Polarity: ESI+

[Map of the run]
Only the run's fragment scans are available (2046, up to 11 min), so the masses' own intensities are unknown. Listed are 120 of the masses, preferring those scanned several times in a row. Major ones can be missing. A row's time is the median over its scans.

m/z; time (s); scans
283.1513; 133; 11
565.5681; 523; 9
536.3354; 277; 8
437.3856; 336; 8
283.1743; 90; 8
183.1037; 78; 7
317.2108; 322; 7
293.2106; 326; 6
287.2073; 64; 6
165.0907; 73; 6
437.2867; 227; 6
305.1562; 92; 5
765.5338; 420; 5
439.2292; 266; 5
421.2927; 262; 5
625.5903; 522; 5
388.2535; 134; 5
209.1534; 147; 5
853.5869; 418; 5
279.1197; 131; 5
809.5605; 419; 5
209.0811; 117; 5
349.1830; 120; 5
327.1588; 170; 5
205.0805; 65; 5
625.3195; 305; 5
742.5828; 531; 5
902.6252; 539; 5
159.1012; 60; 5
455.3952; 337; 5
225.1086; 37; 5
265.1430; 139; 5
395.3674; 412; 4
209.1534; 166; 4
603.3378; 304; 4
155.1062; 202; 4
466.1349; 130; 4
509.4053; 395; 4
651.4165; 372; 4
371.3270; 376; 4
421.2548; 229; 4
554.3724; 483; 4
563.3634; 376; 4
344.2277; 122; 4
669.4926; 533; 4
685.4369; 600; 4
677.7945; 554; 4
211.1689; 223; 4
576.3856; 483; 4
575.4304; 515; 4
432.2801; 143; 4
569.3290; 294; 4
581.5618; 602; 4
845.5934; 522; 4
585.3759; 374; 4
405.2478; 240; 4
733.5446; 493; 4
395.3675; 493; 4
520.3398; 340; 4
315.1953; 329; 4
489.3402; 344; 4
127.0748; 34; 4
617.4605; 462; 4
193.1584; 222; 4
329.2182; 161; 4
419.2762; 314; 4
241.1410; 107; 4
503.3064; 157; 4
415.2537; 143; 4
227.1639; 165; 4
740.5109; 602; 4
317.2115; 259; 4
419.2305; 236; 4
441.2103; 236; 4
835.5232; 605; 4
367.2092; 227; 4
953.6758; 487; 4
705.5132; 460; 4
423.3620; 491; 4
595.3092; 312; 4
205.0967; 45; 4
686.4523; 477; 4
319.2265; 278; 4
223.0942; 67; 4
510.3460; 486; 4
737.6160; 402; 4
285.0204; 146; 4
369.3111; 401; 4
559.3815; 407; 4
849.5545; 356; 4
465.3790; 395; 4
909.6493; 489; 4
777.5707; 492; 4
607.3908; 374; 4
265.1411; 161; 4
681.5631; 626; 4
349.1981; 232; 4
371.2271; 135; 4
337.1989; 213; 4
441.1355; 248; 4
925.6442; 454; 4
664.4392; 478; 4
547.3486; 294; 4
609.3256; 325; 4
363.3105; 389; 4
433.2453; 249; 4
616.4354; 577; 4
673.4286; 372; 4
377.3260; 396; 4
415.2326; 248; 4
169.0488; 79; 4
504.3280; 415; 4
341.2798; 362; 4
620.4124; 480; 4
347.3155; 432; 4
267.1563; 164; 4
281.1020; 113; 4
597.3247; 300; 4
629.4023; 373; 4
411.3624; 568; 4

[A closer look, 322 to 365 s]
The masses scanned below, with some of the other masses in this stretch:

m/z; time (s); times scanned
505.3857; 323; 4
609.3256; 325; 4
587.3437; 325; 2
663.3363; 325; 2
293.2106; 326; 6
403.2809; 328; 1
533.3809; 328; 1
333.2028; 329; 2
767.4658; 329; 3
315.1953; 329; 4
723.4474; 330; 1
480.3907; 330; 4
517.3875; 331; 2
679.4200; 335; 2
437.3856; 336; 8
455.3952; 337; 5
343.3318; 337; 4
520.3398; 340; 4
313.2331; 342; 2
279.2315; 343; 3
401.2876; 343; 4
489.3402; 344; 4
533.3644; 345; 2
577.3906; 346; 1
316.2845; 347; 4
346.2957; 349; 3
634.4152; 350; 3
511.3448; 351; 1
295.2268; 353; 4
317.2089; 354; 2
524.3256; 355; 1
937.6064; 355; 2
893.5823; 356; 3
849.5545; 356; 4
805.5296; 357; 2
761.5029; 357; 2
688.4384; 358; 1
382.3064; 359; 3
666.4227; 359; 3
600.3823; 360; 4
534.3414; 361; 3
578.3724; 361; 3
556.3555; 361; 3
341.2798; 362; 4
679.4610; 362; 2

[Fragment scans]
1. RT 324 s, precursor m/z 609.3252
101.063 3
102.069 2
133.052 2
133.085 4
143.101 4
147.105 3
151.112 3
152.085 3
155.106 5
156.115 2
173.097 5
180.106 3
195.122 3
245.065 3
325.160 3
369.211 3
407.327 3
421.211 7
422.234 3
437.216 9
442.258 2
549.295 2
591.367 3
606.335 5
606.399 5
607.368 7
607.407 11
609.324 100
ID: Tentative composition C30H50NaO11+. This ion alone may not settle the call.

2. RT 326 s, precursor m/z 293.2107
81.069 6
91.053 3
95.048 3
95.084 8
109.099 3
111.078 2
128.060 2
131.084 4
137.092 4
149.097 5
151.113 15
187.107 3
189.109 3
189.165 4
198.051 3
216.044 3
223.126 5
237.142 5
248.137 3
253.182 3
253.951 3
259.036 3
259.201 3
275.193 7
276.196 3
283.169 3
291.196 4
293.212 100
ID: Tentative composition C18H29O3+.

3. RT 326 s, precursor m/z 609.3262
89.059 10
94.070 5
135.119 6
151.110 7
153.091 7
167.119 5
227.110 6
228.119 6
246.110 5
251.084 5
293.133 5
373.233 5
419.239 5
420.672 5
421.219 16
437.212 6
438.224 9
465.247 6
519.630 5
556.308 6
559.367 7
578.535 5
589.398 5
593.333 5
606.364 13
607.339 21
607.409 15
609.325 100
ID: Tentative composition C30H50NaO11+. This ion alone may not settle the call.

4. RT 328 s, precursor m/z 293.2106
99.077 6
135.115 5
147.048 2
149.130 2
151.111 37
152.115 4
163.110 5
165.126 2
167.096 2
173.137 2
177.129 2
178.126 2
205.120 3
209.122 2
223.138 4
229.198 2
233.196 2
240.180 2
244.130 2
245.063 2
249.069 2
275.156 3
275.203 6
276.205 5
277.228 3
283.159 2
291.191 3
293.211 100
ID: Tentative composition C18H29O3+. Confidence 0.83.
Fragment ions:
- 293.211: C18H29O3+ precursor
- 151.111: C10H15O+

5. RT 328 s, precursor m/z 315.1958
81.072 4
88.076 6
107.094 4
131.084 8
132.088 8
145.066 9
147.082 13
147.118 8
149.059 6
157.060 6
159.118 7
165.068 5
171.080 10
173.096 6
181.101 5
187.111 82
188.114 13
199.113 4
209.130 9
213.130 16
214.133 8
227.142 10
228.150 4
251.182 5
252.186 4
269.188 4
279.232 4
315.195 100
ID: Tentatively CC(C)c1ccc2c(c1)C(=O)CC1C(C)(C(=O)O)CCCC21C or a related isomer (C20H26O3, [M+H]+). A better scan would help confirm this. Confidence 0.68.
Ranked candidates for C20H26O3 [M+H]+:
- CC(C)c1ccc2c(c1)C(=O)CC1C(C)(C(=O)O)CCCC21C, p=0.39
- CCc1c(C)ccc2c1C(=O)CC1C(C)(C(=O)O)CCCC21C, p=0.03
- none of these, p=0.58
Fragment ions:
- 315.195: C20H27O3+ precursor
- 227.142: C16H19O+ (C4H8O2 lost)
- 187.111: C13H15O+
- 181.101: C14H13+
- 173.096: C12H13O+
- 171.080: C12H11O+
- 149.059: C9H9O2+

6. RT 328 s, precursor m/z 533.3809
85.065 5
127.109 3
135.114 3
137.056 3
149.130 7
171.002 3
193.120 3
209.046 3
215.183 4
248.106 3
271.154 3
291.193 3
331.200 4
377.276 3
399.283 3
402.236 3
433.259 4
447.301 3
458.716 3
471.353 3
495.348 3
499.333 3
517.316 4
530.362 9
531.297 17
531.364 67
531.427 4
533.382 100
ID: Tentative composition C30H54NaO6+.

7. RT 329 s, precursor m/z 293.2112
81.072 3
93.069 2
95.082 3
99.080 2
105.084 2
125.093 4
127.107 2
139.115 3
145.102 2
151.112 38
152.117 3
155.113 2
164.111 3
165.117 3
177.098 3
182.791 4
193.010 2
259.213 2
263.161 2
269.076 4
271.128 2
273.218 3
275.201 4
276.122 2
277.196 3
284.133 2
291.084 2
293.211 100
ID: Likely formula C18H28O3 ([M+H]+, ion C18H29O3+). Confidence 0.77.
Ranked candidates for C18H28O3 [M+H]+:
- Mueggelone, CCC=CCC1OC1C=CC1CCCCCCCC(=O)O1, p=0.31
- CC(C)=CC1C(C(=O)OC2C3CCOC3C2(C)C)C1(C)C, p=0.04
- none of these, p=0.65
Fragment ions:
- 293.211: C18H29O3+ precursor
- 151.112: C10H15O+
- 99.080: C6H11O+

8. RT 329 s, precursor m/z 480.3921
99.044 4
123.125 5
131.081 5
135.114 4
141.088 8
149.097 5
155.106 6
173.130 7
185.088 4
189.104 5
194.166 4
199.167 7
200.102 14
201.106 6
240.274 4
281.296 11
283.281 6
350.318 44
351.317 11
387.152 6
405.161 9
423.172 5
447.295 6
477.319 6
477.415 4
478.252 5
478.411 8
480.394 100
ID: Small ions: 131.081 C5H11N2O2+, 99.044 C5H7O2+. No formula scored well. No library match.

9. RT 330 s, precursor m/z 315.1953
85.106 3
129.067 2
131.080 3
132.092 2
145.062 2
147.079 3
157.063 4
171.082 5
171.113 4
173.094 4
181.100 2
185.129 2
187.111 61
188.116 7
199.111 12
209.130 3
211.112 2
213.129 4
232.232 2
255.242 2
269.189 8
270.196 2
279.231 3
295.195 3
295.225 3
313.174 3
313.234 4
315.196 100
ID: Tentatively CC(C)c1ccc2c(c1)C(=O)CC1C(C)(C(=O)O)CCCC21C or a related isomer (C20H26O3, [M+H]+). A better scan would help confirm this. Confidence 0.69.
Ranked candidates for C20H26O3 [M+H]+:
- CC(C)c1ccc2c(c1)C(=O)CC1C(C)(C(=O)O)CCCC21C, p=0.39
- CC(C)c1ccc2c(c1)C(=O)C(O)C1C(C)(C=O)CCCC21C, p=0.08
- none of these, p=0.53
Fragment ions:
- 315.196: C20H27O3+ precursor
- 269.189: C19H25O+ (CH2O2 lost)
- 199.111: C14H15O+
- 187.111: C13H15O+
- 147.079: C10H11O+

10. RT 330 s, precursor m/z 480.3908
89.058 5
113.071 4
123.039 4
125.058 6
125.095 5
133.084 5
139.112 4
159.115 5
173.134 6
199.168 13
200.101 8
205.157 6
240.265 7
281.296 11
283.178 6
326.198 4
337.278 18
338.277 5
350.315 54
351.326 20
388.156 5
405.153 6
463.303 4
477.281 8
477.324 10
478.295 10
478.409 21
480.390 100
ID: Small ions: 139.112 C9H15O+, 113.071 C5H9N2O+. No formula scored well. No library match.

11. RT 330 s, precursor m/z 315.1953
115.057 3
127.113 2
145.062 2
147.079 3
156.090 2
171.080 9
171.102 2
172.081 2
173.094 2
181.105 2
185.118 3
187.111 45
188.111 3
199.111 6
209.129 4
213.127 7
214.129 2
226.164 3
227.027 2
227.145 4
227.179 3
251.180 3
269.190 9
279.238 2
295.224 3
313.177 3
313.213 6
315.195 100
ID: Tentatively CC(C)c1ccc2c(c1)C(=O)CC1C(C)(C(=O)O)CCCC21C or a related isomer (C20H26O3, [M+H]+). Confidence 0.58.
Ranked candidates for C20H26O3 [M+H]+:
- CC(C)c1ccc2c(c1)C(=O)CC1C(C)(C(=O)O)CCCC21C, p=0.43
- CC(C)c1ccc2c(c1)C(=O)C(O)C1C(C)(C=O)CCCC21C, p=0.05
- CC(C)c1ccc2c(c1)C(=O)CC1C(C)(OC=O)CCCC21C, p=0.05
- none of these, p=0.47
Fragment ions:
- 315.195: C20H27O3+ precursor
- 269.190: C19H25O+ (CH2O2 lost)
- 227.179: C17H23+ (C3H4O3 lost)
- 213.127: C15H17O+
- 199.111: C14H15O+
- 187.111: C13H15O+
- 171.102: C9H15O3+
- 171.080: C12H11O+

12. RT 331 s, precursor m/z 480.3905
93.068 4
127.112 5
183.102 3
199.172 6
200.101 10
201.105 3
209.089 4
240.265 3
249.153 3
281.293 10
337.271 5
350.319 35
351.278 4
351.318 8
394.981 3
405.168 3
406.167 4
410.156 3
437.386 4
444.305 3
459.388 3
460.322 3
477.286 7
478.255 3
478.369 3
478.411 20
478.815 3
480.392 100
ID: Mass differences fit HNCO to 437.386. Small ions: 127.112 C8H15O+. No formula scored well. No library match.

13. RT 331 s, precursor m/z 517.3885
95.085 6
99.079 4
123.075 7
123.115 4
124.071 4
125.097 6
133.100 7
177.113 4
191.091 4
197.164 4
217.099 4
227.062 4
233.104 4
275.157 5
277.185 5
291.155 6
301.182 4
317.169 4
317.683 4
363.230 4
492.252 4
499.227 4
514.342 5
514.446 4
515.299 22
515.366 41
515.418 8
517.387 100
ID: Tentative composition C32H53O5+.

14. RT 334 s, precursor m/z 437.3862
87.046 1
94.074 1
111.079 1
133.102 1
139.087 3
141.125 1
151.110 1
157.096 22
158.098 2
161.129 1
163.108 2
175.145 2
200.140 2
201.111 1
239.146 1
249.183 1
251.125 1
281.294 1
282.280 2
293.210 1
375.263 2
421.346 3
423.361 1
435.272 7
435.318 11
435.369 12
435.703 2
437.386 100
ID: Tentative composition C28H50N2Na+.

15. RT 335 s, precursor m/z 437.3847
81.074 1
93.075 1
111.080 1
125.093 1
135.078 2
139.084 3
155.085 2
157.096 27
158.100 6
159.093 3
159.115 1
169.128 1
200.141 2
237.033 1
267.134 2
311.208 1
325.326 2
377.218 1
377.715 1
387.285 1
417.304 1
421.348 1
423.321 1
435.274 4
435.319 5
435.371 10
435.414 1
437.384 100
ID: Small ions: 155.085 C12H11+, 111.080 C7H11O+. No formula scored well. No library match.

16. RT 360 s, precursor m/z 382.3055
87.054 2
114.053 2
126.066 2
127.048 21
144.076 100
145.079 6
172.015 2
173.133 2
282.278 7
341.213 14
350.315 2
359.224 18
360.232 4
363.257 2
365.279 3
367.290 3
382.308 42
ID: Tentative composition C21H40N3O3+. A better scan would help confirm this. Confidence 0.79.
Fragment ions:
- 382.308: C21H40N3O3+ precursor
- 282.278: C18H36NO+
- 144.076: C5H10N3O2+

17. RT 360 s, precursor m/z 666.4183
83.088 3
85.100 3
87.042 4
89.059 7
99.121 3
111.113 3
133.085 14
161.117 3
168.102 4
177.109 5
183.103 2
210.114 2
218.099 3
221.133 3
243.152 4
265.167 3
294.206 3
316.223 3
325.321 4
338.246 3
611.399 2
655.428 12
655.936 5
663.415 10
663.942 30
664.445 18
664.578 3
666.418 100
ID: Small ions: 161.117 C8H17O3+, 89.059 C4H9O2+. No formula scored well. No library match.

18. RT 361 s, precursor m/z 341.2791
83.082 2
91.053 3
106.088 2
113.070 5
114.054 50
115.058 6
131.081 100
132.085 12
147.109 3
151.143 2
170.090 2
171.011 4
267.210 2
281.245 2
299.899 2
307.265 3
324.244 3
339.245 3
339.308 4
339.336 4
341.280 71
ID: Likely formula C19H36N2O3 ([M+H]+, ion C19H37N2O3+). A better scan would help confirm this. Confidence 0.75.
Fragment ions:
- 341.280: C19H37N2O3+ precursor
- 131.081: C5H11N2O2+
- 114.054: C5H8NO2+
- 113.070: C5H9N2O+

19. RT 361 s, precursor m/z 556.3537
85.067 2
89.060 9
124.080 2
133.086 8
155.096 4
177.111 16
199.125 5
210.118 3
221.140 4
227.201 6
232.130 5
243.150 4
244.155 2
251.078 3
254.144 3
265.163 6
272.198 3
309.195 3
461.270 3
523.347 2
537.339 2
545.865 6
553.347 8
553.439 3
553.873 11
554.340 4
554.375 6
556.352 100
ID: Small ions: 133.086 C6H13O3+, 89.060 C4H9O2+. No formula scored well. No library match.

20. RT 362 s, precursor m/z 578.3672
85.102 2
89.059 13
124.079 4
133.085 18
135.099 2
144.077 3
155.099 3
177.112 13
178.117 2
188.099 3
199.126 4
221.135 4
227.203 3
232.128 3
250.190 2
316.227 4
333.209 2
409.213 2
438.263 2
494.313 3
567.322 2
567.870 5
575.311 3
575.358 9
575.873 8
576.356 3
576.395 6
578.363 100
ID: Small ions: 89.059 C4H9O2+, 85.102 C6H13+. No formula scored well. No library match.

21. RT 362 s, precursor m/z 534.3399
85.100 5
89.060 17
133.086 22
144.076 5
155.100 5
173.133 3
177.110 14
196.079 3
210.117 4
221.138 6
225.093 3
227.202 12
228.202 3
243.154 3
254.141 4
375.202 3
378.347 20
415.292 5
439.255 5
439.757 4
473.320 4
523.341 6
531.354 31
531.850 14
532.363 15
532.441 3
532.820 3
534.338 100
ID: Small ions: 173.133 C13H17+, 144.076 C5H10N3O2+, 133.086 C6H13O3+, 89.060 C4H9O2+. No formula scored well. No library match.

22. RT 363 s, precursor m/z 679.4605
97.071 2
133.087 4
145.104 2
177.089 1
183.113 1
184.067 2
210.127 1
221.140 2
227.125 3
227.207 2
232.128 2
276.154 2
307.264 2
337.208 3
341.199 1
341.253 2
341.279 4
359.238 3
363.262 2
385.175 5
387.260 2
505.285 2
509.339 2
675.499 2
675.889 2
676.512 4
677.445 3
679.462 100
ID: Tentative composition C33H68NaO12+. This ion alone may not settle the call.

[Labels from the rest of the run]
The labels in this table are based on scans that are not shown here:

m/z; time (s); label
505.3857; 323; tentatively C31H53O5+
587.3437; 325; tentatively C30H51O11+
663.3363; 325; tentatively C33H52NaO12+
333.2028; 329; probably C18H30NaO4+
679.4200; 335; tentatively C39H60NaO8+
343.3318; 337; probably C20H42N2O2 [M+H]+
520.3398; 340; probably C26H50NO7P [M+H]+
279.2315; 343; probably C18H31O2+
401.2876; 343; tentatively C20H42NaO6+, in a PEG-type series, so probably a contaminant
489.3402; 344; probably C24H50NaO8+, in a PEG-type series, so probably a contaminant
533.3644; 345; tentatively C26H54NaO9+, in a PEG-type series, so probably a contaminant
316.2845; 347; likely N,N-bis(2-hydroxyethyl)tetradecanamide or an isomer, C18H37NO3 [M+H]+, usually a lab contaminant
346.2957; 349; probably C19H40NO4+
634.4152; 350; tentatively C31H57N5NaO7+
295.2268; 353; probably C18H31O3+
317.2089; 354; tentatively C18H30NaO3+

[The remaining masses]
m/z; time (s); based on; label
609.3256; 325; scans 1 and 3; tentatively C30H50NaO11+
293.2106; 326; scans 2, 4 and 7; probably C18H28O3 [M+H]+
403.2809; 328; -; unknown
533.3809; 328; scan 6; tentatively C30H54NaO6+
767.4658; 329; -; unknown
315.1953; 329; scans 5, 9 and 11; tentatively CC(C)c1ccc2c(c1)C(=O)CC1C(C)(C(=O)O)CCCC21C or an isomer, C20H26O3 [M+H]+
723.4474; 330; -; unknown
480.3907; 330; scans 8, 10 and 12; unknown
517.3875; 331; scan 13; tentatively C32H53O5+
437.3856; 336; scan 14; tentatively C28H50N2Na+
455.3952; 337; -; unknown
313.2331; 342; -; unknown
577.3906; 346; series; likely a PEG-type polymer or detergent, in a series 44.026 Da apart in neutral mass
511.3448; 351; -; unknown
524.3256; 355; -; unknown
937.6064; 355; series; likely a PEG-type polymer or detergent, in a series 44.026 Da apart in neutral mass
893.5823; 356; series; likely a PEG-type polymer or detergent, in a series 44.026 Da apart in neutral mass
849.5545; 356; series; likely a PEG-type polymer or detergent, in a series 44.026 Da apart in neutral mass
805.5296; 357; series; likely a PEG-type polymer or detergent, in a series 44.026 Da apart in neutral mass
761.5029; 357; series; likely a PEG-type polymer or detergent, in a series 44.026 Da apart in neutral mass
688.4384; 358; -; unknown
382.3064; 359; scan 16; tentatively C21H40N3O3+
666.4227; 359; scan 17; unknown
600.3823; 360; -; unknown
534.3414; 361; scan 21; unknown
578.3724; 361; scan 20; unknown
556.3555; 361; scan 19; unknown
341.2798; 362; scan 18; probably C19H36N2O3 [M+H]+
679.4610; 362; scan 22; tentatively C33H68NaO12+